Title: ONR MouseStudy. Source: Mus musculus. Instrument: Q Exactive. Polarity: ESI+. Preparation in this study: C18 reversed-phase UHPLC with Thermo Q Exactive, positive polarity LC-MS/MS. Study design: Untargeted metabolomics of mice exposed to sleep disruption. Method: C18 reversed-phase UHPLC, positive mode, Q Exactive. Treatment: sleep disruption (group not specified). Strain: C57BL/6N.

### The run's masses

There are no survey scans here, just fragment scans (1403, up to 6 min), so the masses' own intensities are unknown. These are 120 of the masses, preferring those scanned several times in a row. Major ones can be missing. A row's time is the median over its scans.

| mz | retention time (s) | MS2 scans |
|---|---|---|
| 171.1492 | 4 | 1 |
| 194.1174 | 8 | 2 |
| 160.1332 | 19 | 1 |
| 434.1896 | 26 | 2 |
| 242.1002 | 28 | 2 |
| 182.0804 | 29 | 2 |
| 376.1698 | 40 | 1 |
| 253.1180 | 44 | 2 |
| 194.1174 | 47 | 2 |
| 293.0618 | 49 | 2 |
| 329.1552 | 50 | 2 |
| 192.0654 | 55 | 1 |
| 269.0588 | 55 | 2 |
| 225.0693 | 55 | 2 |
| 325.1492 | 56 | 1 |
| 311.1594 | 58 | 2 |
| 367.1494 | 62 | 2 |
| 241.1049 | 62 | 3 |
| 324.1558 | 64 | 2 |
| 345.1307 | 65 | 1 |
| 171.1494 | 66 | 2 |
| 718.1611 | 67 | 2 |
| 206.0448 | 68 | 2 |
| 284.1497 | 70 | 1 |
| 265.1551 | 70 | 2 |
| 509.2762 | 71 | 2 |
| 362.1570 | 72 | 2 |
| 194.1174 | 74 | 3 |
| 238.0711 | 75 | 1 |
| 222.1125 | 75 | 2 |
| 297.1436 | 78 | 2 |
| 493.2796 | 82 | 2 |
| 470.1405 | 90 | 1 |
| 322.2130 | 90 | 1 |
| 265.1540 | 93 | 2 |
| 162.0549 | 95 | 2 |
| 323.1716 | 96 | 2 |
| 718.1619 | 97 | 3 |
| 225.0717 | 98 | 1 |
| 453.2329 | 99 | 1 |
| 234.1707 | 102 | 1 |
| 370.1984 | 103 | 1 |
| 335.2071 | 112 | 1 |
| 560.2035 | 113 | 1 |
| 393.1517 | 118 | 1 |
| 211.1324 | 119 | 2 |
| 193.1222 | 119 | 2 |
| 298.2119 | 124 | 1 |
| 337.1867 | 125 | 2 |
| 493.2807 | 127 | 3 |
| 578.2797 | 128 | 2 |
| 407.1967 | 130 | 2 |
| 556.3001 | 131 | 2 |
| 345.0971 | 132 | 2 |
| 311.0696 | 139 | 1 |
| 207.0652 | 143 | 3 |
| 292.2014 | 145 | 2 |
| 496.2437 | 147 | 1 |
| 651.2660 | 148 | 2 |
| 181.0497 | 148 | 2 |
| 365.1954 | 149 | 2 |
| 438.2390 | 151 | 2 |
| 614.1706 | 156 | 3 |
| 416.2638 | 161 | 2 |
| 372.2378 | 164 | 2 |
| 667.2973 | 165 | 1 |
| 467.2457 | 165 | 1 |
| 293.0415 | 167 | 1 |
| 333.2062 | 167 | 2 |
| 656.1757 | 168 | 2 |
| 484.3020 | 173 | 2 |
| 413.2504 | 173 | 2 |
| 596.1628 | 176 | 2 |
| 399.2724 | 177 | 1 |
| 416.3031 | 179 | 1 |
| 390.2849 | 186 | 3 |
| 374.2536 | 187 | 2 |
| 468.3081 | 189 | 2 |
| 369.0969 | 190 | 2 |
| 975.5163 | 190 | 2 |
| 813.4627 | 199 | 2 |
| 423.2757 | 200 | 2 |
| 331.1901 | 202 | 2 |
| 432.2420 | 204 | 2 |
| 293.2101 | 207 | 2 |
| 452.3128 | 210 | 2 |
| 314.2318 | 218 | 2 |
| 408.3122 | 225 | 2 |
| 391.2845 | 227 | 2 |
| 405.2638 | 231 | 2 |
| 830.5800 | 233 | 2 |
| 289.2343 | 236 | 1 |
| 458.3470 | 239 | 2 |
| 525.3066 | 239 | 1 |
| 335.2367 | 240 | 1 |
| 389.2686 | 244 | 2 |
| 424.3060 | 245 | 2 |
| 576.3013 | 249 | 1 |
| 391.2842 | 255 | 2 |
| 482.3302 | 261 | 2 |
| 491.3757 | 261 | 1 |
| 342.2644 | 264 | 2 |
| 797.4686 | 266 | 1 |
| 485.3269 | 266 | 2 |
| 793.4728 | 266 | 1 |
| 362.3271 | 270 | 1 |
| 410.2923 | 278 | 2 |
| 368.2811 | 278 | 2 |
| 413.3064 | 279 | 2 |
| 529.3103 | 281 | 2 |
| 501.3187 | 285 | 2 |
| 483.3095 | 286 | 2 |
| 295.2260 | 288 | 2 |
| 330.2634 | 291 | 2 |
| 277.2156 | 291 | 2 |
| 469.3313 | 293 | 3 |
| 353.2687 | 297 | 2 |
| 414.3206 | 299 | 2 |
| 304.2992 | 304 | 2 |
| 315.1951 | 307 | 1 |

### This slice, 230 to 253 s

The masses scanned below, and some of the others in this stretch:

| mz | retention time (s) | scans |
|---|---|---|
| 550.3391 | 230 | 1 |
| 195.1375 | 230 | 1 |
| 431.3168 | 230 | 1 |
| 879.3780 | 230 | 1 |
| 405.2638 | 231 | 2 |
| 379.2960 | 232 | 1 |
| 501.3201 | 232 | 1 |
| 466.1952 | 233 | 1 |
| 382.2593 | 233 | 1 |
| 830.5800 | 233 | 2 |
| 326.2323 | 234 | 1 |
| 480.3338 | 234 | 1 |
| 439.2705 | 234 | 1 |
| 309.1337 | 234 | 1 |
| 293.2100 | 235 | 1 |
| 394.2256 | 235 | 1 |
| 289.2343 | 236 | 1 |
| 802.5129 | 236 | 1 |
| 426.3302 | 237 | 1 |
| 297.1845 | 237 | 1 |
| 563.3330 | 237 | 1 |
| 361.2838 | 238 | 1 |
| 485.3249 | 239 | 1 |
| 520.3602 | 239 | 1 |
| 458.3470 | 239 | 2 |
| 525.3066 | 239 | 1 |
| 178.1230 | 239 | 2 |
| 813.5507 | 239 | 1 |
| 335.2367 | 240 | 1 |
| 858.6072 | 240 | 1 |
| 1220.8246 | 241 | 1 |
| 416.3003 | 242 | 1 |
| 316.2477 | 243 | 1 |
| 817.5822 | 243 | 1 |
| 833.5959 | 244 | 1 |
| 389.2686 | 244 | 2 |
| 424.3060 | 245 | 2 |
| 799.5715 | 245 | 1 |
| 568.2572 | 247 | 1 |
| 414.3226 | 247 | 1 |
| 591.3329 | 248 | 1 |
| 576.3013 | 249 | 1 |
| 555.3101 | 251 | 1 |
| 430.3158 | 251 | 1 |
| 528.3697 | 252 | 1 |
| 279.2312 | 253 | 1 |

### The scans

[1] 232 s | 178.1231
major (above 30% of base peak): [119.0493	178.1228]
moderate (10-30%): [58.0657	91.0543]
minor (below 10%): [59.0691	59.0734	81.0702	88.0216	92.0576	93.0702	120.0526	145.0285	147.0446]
Composition C11H16NO+; not identified further.
Peaks:
m/z 178.1228 C11H16NO+ (precursor)
m/z 119.0493 C8H7O+
m/z 91.0543 C7H7+
m/z 58.0657 C3H8N+
Structure candidates for C11H16NO [M]+, most likely first:
(3-formylphenyl)methyl-trimethylazanium, C[N+](C)(C)Cc1cccc(C=O)c1: 0.34
(2-formylphenyl)methyl-trimethylazanium, C[N+](C)(C)Cc1ccccc1C=O: 0.27
trimethyl(phenacyl)azanium, C[N+](C)(C)CC(=O)c1ccccc1: 0.16
(4-formylphenyl)methyl-trimethylazanium, C[N+](C)(C)Cc1ccc(C=O)cc1: 0.04
other: 0.19

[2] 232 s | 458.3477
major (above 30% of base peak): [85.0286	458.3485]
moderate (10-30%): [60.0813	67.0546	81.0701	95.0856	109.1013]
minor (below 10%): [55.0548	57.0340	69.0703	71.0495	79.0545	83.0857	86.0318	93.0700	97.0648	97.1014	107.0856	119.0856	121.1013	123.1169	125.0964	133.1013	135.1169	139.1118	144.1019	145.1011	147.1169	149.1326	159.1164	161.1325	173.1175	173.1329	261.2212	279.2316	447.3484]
Fragments are those of a acylcarnitine. Mass fits CAR 18:1;O2, C25H47NO6, as [M+H]+. Only the carbons, unsaturation and extra oxygens of the chain are known.
Peaks:
m/z 458.3485 C25H48NO6+ (precursor)
m/z 279.2316 C18H31O2+
m/z 173.1175 C9H17O3+
m/z 147.1169 C11H15+
m/z 144.1019 C7H14NO2+
m/z 135.1169 C10H15+
m/z 133.1013 C10H13+
m/z 123.1169 C9H15+
m/z 121.1013 C9H13+
m/z 109.1013 C8H13+
m/z 107.0856 C8H11+
m/z 95.0856 C7H11+
m/z 93.0700 C7H9+
m/z 85.0286 C4H5O2+
m/z 83.0857 C6H11+
m/z 81.0701 C6H9+
m/z 69.0703 C5H9+
m/z 67.0546 C5H7+
m/z 60.0813 C3H10N+
m/z 55.0548 C4H7+

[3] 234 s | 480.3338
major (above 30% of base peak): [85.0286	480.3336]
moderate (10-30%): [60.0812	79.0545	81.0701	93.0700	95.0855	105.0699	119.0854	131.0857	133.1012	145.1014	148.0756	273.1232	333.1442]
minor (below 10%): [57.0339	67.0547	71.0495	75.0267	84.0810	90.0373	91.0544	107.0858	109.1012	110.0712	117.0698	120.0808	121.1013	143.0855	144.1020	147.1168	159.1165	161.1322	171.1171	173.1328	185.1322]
Level 3: CAR 20:4;O2 | C27H45NO6 | [M+H]+.
Peaks:
m/z 480.3336 C27H46NO6+ (precursor)
m/z 185.1322 C14H17+
m/z 173.1328 C13H17+
m/z 171.1171 C13H15+
m/z 161.1322 C12H17+
m/z 159.1165 C12H15+
m/z 148.0756 C9H10NO+
m/z 147.1168 C11H15+
m/z 145.1014 C11H13+
m/z 144.1020 C7H14NO2+
m/z 143.0855 C11H11+
m/z 133.1012 C10H13+
m/z 131.0857 C10H11+
m/z 121.1013 C9H13+
m/z 120.0808 C8H10N+
m/z 119.0854 C9H11+
m/z 117.0698 C9H9+
m/z 109.1012 C8H13+
m/z 107.0858 C8H11+
m/z 105.0699 C8H9+
m/z 95.0855 C7H11+
m/z 93.0700 C7H9+
m/z 91.0544 C7H7+
m/z 85.0286 C4H5O2+
m/z 84.0810 C5H10N+
m/z 81.0701 C6H9+
m/z 79.0545 C6H7+
m/z 71.0495 C4H7O+
m/z 67.0547 C5H7+
m/z 60.0812 C3H10N+
m/z 57.0339 C3H5O+

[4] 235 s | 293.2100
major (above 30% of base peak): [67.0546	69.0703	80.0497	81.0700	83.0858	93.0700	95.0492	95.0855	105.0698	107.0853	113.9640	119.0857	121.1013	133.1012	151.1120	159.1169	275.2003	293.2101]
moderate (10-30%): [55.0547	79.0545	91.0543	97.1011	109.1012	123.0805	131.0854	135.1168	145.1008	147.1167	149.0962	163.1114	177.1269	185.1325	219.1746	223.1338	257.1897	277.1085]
Composition C18H29O3+; not identified further.
Peaks:
m/z 293.2101 C18H29O3+ (precursor)
m/z 275.2003 C18H27O2+
m/z 257.1897 C18H25O+
m/z 223.1338 C13H19O3+
m/z 219.1746 C15H23O+
m/z 177.1269 C12H17O+
m/z 163.1114 C11H15O+
m/z 159.1169 C12H15+
m/z 151.1120 C10H15O+
m/z 149.0962 C10H13O+
m/z 147.1167 C11H15+
m/z 145.1008 C11H13+
m/z 135.1168 C10H15+
m/z 133.1012 C10H13+
m/z 131.0854 C10H11+
m/z 123.0805 C8H11O+
m/z 121.1013 C9H13+
m/z 119.0857 C9H11+
m/z 109.1012 C8H13+
m/z 107.0853 C8H11+
m/z 105.0698 C8H9+
m/z 97.1011 C7H13+
m/z 95.0855 C7H11+
m/z 95.0492 C6H7O+
m/z 93.0700 C7H9+
m/z 91.0543 C7H7+
m/z 83.0858 C6H11+
m/z 81.0700 C6H9+
m/z 79.0545 C6H7+
m/z 69.0703 C5H9+
m/z 67.0546 C5H7+
m/z 55.0547 C4H7+

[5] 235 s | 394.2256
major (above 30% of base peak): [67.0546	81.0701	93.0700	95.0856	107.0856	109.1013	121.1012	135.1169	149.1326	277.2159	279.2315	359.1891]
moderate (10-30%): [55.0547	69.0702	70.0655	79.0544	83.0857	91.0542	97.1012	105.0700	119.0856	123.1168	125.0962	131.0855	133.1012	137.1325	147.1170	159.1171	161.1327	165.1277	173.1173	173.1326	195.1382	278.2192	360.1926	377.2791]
Likely formula C18H32O6S ([M+NH4]+, ion C18H36NO6S+).
Peaks:
m/z 359.1891 C18H31O5S+
m/z 195.1382 C12H19O2+
m/z 173.1326 C13H17+
m/z 173.1173 C9H17O3+
m/z 165.1277 C11H17O+
m/z 161.1327 C12H17+
m/z 159.1171 C12H15+
m/z 149.1326 C11H17+
m/z 147.1170 C11H15+
m/z 137.1325 C10H17+
m/z 135.1169 C10H15+
m/z 133.1012 C10H13+
m/z 131.0855 C10H11+
m/z 125.0962 C8H13O+
m/z 123.1168 C9H15+
m/z 121.1012 C9H13+
m/z 119.0856 C9H11+
m/z 109.1013 C8H13+
m/z 107.0856 C8H11+
m/z 105.0700 C8H9+
m/z 97.1012 C7H13+
m/z 95.0856 C7H11+
m/z 93.0700 C7H9+
m/z 91.0542 C7H7+
m/z 83.0857 C6H11+
m/z 81.0701 C6H9+
m/z 79.0544 C6H7+
m/z 69.0702 C5H9+
m/z 67.0546 C5H7+
m/z 55.0547 C4H7+

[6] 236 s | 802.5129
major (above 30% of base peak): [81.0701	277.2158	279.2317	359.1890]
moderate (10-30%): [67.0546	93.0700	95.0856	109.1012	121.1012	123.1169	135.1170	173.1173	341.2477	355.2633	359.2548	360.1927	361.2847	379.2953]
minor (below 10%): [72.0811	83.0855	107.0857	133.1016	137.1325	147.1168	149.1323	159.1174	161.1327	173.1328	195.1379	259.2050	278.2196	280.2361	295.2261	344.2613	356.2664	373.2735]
Fragments with one fitting formula: 173.1328 C13H17+, 161.1327 C12H17+, 159.1174 C12H15+, 149.1323 C11H17+, 147.1168 C11H15+, 137.1325 C10H17+, 135.1170 C10H15+, 133.1016 C10H13+, 123.1169 C9H15+, 121.1012 C9H13+, 109.1012 C8H13+, 107.0857 C8H11+, 95.0856 C7H11+, 93.0700 C7H9+, 83.0855 C6H11+, 81.0701 C6H9+, 72.0811 C4H10N+, 67.0546 C5H7+.

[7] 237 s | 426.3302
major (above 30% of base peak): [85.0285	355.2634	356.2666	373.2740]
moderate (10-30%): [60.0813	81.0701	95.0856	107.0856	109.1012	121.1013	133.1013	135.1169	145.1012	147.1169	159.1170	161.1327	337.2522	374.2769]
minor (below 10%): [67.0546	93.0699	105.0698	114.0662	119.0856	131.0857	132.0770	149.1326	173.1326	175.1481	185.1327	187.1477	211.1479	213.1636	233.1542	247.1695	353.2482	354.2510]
Fragments with one fitting formula: 173.1326 C13H17+, 161.1327 C12H17+, 159.1170 C12H15+, 149.1326 C11H17+, 147.1169 C11H15+, 145.1012 C11H13+, 135.1169 C10H15+, 133.1013 C10H13+, 131.0857 C10H11+, 121.1013 C9H13+, 119.0856 C9H11+, 109.1012 C8H13+, 107.0856 C8H11+, 105.0698 C8H9+, 95.0856 C7H11+, 93.0699 C7H9+, 85.0285 C4H5O2+, 81.0701 C6H9+, 67.0546 C5H7+, 60.0813 C3H10N+. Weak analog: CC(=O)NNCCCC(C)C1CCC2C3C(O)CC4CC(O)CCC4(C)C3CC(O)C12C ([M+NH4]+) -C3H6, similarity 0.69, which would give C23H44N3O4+.

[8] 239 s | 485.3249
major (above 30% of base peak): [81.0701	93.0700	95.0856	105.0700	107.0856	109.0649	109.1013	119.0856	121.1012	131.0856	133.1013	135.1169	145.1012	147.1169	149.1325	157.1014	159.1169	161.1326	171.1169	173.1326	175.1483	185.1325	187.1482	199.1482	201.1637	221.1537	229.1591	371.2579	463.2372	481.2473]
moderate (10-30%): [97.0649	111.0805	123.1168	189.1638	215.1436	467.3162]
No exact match. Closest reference: enoxolone, CC1(C(=O)O)CCC2(C)CCC3(C)C(=CC(=O)C4C5(C)CCC(O)C(C)(C)C5CCC43C)C2C1 ([M+H-H2O]+ 453.3363), shifted by +31.9898 (+O2). (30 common, 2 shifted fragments) Ion formula C30H45O5+. Treat the relationship as a lead only.
Peaks:
m/z 467.3162 C30H43O4+
m/z 221.1537 C14H21O2+
m/z 201.1637 C15H21+
m/z 199.1482 C15H19+
m/z 189.1638 C14H21+
m/z 187.1482 C14H19+
m/z 185.1325 C14H17+
m/z 175.1483 C13H19+
m/z 173.1326 C13H17+
m/z 171.1169 C13H15+
m/z 161.1326 C12H17+
m/z 159.1169 C12H15+
m/z 157.1014 C12H13+
m/z 149.1325 C11H17+
m/z 147.1169 C11H15+
m/z 145.1012 C11H13+
m/z 135.1169 C10H15+
m/z 133.1013 C10H13+
m/z 131.0856 C10H11+
m/z 123.1168 C9H15+
m/z 121.1012 C9H13+
m/z 119.0856 C9H11+
m/z 109.1013 C8H13+
m/z 109.0649 C7H9O+
m/z 107.0856 C8H11+
m/z 105.0700 C8H9+
m/z 95.0856 C7H11+
m/z 93.0700 C7H9+
m/z 81.0701 C6H9+

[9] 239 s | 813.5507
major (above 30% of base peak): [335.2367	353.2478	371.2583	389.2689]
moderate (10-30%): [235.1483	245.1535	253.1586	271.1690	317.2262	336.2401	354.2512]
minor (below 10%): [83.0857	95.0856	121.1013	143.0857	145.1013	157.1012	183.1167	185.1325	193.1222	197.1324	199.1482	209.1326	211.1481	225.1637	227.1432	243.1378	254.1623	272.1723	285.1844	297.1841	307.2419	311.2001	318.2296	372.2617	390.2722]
Composition C48H77O10+; not identified further.
Peaks:
m/z 389.2689 C24H37O4+
m/z 371.2583 C24H35O3+
m/z 353.2478 C24H33O2+
m/z 335.2367 C24H31O+
m/z 317.2262 C24H29+
m/z 297.1841 C20H25O2+
m/z 285.1844 C19H25O2+
m/z 271.1690 C18H23O2+
m/z 253.1586 C18H21O+
m/z 245.1535 C16H21O2+
m/z 235.1483 C18H19+
m/z 227.1432 C16H19O+
m/z 225.1637 C17H21+
m/z 209.1326 C16H17+
m/z 145.1013 C11H13+

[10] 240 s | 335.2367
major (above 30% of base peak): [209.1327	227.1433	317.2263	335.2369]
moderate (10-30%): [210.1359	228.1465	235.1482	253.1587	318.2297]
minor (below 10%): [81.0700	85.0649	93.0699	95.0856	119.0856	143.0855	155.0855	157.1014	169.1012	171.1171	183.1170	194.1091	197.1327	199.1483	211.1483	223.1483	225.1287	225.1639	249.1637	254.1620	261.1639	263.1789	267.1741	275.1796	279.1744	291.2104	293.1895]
Tentative composition C24H31O+.
Peaks:
m/z 335.2369 C24H31O+ (precursor)
m/z 317.2263 C24H29+
m/z 291.2104 C22H27+
m/z 263.1789 C20H23+
m/z 253.1587 C18H21O+
m/z 235.1482 C18H19+
m/z 227.1433 C16H19O+
m/z 225.1639 C17H21+
m/z 223.1483 C17H19+
m/z 209.1327 C16H17+
m/z 199.1483 C15H19+
m/z 183.1170 C14H15+
m/z 171.1171 C13H15+
m/z 157.1014 C12H13+
m/z 119.0856 C9H11+
m/z 95.0856 C7H11+
m/z 85.0649 C5H9O+

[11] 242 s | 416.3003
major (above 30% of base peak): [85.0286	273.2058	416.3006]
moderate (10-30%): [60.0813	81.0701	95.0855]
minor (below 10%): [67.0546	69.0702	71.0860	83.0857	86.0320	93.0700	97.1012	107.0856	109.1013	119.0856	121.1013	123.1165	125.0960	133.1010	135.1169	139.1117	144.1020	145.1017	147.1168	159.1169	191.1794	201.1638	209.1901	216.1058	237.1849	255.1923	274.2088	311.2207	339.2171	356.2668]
Fragments are those of a acylcarnitine. Mass fits CAR 15:1;O2, C22H41NO6, as [M+H]+. The places of the oxygens and of any double bond are not determined.
Peaks:
m/z 416.3006 C22H42NO6+ (precursor)
m/z 339.2171 C19H31O5+
m/z 273.2058 C15H29O4+
m/z 209.1901 C14H25O+
m/z 191.1794 C14H23+
m/z 159.1169 C12H15+
m/z 144.1020 C7H14NO2+
m/z 135.1169 C10H15+
m/z 121.1013 C9H13+
m/z 109.1013 C8H13+
m/z 107.0856 C8H11+
m/z 95.0855 C7H11+
m/z 93.0700 C7H9+
m/z 85.0286 C4H5O2+
m/z 83.0857 C6H11+
m/z 81.0701 C6H9+
m/z 69.0702 C5H9+
m/z 67.0546 C5H7+
m/z 60.0813 C3H10N+

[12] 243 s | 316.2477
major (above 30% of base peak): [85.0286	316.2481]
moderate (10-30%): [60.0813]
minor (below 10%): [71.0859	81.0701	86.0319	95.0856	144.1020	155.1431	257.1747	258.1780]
[M+H]+ of CAR 10:0, C17H33NO4; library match, given at the level the spectrum supports.
Peaks:
m/z 316.2481 C17H34NO4+ (precursor)
m/z 257.1747 C14H25O4+
m/z 155.1431 C10H19O+
m/z 144.1020 C7H14NO2+
m/z 95.0856 C7H11+
m/z 85.0286 C4H5O2+
m/z 81.0701 C6H9+
m/z 71.0859 C5H11+
m/z 60.0813 C3H10N+

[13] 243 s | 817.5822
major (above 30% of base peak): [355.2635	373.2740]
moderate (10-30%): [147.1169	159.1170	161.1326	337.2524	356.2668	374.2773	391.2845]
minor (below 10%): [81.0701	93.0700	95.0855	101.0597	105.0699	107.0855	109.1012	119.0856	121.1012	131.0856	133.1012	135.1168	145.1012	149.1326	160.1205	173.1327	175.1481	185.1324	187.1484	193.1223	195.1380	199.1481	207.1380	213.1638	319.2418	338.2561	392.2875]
Composition C48H81O10+; not identified further.
Peaks:
m/z 391.2845 C24H39O4+
m/z 373.2740 C24H37O3+
m/z 355.2635 C24H35O2+
m/z 337.2524 C24H33O+
m/z 319.2418 C24H31+
m/z 213.1638 C16H21+
m/z 199.1481 C15H19+
m/z 185.1324 C14H17+
m/z 175.1481 C13H19+
m/z 173.1327 C13H17+
m/z 161.1326 C12H17+
m/z 159.1170 C12H15+
m/z 149.1326 C11H17+
m/z 147.1169 C11H15+
m/z 145.1012 C11H13+
m/z 135.1168 C10H15+
m/z 133.1012 C10H13+
m/z 131.0856 C10H11+
m/z 121.1012 C9H13+
m/z 109.1012 C8H13+
m/z 107.0855 C8H11+
m/z 105.0699 C8H9+
m/z 95.0855 C7H11+
m/z 81.0701 C6H9+

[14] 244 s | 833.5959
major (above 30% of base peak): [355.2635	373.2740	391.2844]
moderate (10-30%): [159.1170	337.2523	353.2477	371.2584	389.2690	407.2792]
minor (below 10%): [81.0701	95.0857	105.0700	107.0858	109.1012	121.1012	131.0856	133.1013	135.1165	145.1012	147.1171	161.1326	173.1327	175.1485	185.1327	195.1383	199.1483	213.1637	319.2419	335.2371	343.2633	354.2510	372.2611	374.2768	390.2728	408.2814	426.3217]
Fragments with one fitting formula: 173.1327 C13H17+, 161.1326 C12H17+, 159.1170 C12H15+, 147.1171 C11H15+, 145.1012 C11H13+, 133.1013 C10H13+.

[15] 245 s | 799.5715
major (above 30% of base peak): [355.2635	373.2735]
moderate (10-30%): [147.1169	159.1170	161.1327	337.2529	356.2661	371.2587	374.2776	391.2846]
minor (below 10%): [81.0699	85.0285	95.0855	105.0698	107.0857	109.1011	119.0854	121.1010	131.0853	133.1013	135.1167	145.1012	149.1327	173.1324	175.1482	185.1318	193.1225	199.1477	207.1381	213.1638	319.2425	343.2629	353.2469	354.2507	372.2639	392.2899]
Composition C48H79O9+; not identified further. This ion alone may not settle the call.
Peaks:
m/z 391.2846 C24H39O4+
m/z 373.2735 C24H37O3+
m/z 371.2587 C24H35O3+
m/z 355.2635 C24H35O2+
m/z 353.2469 C24H33O2+
m/z 343.2629 C23H35O2+
m/z 337.2529 C24H33O+
m/z 319.2425 C24H31+
m/z 213.1638 C16H21+
m/z 207.1381 C13H19O2+
m/z 199.1477 C15H19+
m/z 185.1318 C14H17+
m/z 175.1482 C13H19+
m/z 173.1324 C13H17+
m/z 161.1327 C12H17+
m/z 159.1170 C12H15+
m/z 149.1327 C11H17+
m/z 147.1169 C11H15+
m/z 145.1012 C11H13+
m/z 135.1167 C10H15+
m/z 133.1013 C10H13+
m/z 131.0853 C10H11+
m/z 121.1010 C9H13+
m/z 119.0854 C9H11+
m/z 109.1011 C8H13+
m/z 107.0857 C8H11+
m/z 105.0698 C8H9+
m/z 95.0855 C7H11+
m/z 85.0285 C4H5O2+
m/z 81.0699 C6H9+

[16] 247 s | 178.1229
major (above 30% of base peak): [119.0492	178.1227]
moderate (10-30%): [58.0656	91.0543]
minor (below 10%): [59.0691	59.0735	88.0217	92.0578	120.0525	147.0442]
Composition C11H16NO+; not identified further. Likely class: Benzene and substituted derivatives.
Peaks:
m/z 178.1227 C11H16NO+ (precursor)
m/z 119.0492 C8H7O+
m/z 91.0543 C7H7+
m/z 58.0656 C3H8N+
Structure candidates for C11H16NO [M]+, most likely first:
(3-formylphenyl)methyl-trimethylazanium, C[N+](C)(C)Cc1cccc(C=O)c1: 0.34
(2-formylphenyl)methyl-trimethylazanium, C[N+](C)(C)Cc1ccccc1C=O: 0.27
trimethyl(phenacyl)azanium, C[N+](C)(C)CC(=O)c1ccccc1: 0.16
(4-formylphenyl)methyl-trimethylazanium, C[N+](C)(C)Cc1ccc(C=O)cc1: 0.04
other: 0.19

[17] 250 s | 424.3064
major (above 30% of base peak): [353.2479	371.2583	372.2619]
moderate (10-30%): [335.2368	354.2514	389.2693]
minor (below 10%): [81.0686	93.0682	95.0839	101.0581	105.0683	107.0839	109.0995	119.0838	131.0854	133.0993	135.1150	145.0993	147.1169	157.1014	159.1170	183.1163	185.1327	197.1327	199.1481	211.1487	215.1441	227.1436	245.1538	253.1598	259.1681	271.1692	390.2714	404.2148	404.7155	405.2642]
Likely 3-Dehydrocholic acid, CC(CCC(=O)O)C1CCC2C3C(O)CC4CC(=O)CCC4(C)C3CC(O)C12C or a close isomer (C24H38O5, [M+NH4]+).
Peaks:
m/z 389.2693 C24H37O4+
m/z 371.2583 C24H35O3+
m/z 353.2479 C24H33O2+
m/z 335.2368 C24H31O+
m/z 227.1436 C16H19O+
m/z 215.1441 C15H19O+
m/z 211.1487 C16H19+
m/z 199.1481 C15H19+
m/z 197.1327 C15H17+
m/z 185.1327 C14H17+
m/z 159.1170 C12H15+
m/z 157.1014 C12H13+
m/z 147.1169 C11H15+
Structure candidates for C24H38O5 [M+NH4]+, most likely first:
3-Dehydrocholic acid, CC(CCC(=O)O)C1CCC2C3C(O)CC4CC(=O)CCC4(C)C3CC(O)C12C: 0.38
other: 0.62

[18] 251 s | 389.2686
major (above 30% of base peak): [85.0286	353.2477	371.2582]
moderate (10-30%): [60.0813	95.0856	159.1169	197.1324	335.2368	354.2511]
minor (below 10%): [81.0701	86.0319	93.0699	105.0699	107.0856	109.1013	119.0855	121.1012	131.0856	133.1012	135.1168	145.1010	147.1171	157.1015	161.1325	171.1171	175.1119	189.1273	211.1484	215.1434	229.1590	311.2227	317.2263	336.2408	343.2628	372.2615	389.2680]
Comes out with scan 17, and the two masses fit one molecule, C24H38O5, as [M+NH4]+ there and [M+H-H2O]+ here. The ion is then C24H37O4+.
Peaks:
m/z 389.2680 C24H37O4+ (precursor)
m/z 371.2582 C24H35O3+
m/z 353.2477 C24H33O2+
m/z 343.2628 C23H35O2+
m/z 335.2368 C24H31O+
m/z 317.2263 C24H29+
m/z 311.2227 C18H31O4+
m/z 229.1590 C16H21O+
m/z 215.1434 C15H19O+
m/z 211.1484 C16H19+
m/z 197.1324 C15H17+
m/z 189.1273 C13H17O+
m/z 175.1119 C12H15O+
m/z 171.1171 C13H15+
m/z 161.1325 C12H17+
m/z 159.1169 C12H15+
m/z 157.1015 C12H13+
m/z 147.1171 C11H15+
m/z 145.1010 C11H13+
m/z 135.1168 C10H15+
m/z 133.1012 C10H13+
m/z 131.0856 C10H11+
m/z 121.1012 C9H13+
m/z 119.0855 C9H11+
m/z 109.1013 C8H13+
m/z 107.0856 C8H11+
m/z 105.0699 C8H9+
m/z 95.0856 C7H11+
m/z 93.0699 C7H9+
m/z 85.0286 C4H5O2+
m/z 81.0701 C6H9+

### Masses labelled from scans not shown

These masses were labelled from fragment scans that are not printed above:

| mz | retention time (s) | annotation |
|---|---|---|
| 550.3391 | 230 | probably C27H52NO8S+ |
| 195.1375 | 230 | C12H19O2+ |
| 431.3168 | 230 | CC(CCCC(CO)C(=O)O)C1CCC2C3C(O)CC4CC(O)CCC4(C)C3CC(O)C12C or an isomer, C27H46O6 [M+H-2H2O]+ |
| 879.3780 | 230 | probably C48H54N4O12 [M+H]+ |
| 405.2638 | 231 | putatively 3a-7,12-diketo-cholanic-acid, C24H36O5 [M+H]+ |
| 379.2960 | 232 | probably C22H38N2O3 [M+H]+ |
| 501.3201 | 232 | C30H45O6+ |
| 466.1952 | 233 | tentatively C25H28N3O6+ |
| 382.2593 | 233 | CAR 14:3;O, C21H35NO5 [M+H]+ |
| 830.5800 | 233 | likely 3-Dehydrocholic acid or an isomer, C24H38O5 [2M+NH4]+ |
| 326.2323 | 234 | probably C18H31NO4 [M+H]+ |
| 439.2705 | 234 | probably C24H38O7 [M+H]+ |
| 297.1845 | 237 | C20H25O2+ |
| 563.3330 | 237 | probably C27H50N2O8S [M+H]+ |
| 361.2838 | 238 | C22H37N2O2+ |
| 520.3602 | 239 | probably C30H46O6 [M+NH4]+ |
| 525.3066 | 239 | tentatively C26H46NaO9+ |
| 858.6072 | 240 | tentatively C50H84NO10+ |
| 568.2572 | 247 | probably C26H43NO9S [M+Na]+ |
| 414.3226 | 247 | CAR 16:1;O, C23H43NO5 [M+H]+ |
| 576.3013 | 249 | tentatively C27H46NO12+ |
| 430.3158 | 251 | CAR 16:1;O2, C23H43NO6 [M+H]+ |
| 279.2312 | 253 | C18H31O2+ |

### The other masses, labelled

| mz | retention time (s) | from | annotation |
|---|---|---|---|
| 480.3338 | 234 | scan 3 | CAR 20:4;O2, C27H45NO6 [M+H]+ |
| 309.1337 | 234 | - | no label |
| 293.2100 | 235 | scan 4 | C18H29O3+ |
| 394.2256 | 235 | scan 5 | probably C18H32O6S [M+NH4]+ |
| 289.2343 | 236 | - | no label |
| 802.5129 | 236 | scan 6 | no label |
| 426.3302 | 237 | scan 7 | no label |
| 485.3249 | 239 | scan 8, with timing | probably [M+H-H2O]+ of the molecule that gives 520.3602 (C30H46O6) |
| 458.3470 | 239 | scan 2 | CAR 18:1;O2, C25H47NO6 [M+H]+ |
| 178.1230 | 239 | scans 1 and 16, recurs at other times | C11H16NO+ (perhaps background, or a peak's tail) |
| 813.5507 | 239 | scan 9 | C48H77O10+ |
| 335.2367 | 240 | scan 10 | tentatively C24H31O+ |
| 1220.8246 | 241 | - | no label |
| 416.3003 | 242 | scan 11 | CAR 15:1;O2, C22H41NO6 [M+H]+ |
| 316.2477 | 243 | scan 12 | putatively CAR 10:0, C17H33NO4 [M+H]+ |
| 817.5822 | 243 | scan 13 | C48H81O10+ |
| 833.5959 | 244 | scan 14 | no label |
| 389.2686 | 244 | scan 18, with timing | probably [M+H-H2O]+ of the molecule that gives 424.3060 (likely 3-Dehydrocholic acid or an isomer) |
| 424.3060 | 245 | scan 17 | likely 3-Dehydrocholic acid or an isomer, C24H38O5 [M+NH4]+ |
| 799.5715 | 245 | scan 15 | probably C48H79O9+ |
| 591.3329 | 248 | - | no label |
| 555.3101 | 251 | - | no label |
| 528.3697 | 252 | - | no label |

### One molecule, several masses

- At 239 s, 2 masses probably come from one molecule, C30H46O6: 520.3602 [M+NH4]+ and 485.3249 [M+H-H2O]+.
- At 245 s, 2 masses probably come from one molecule, likely 3-Dehydrocholic acid or an isomer (C24H38O5): 424.3060 [M+NH4]+ and 389.2686 [M+H-H2O]+.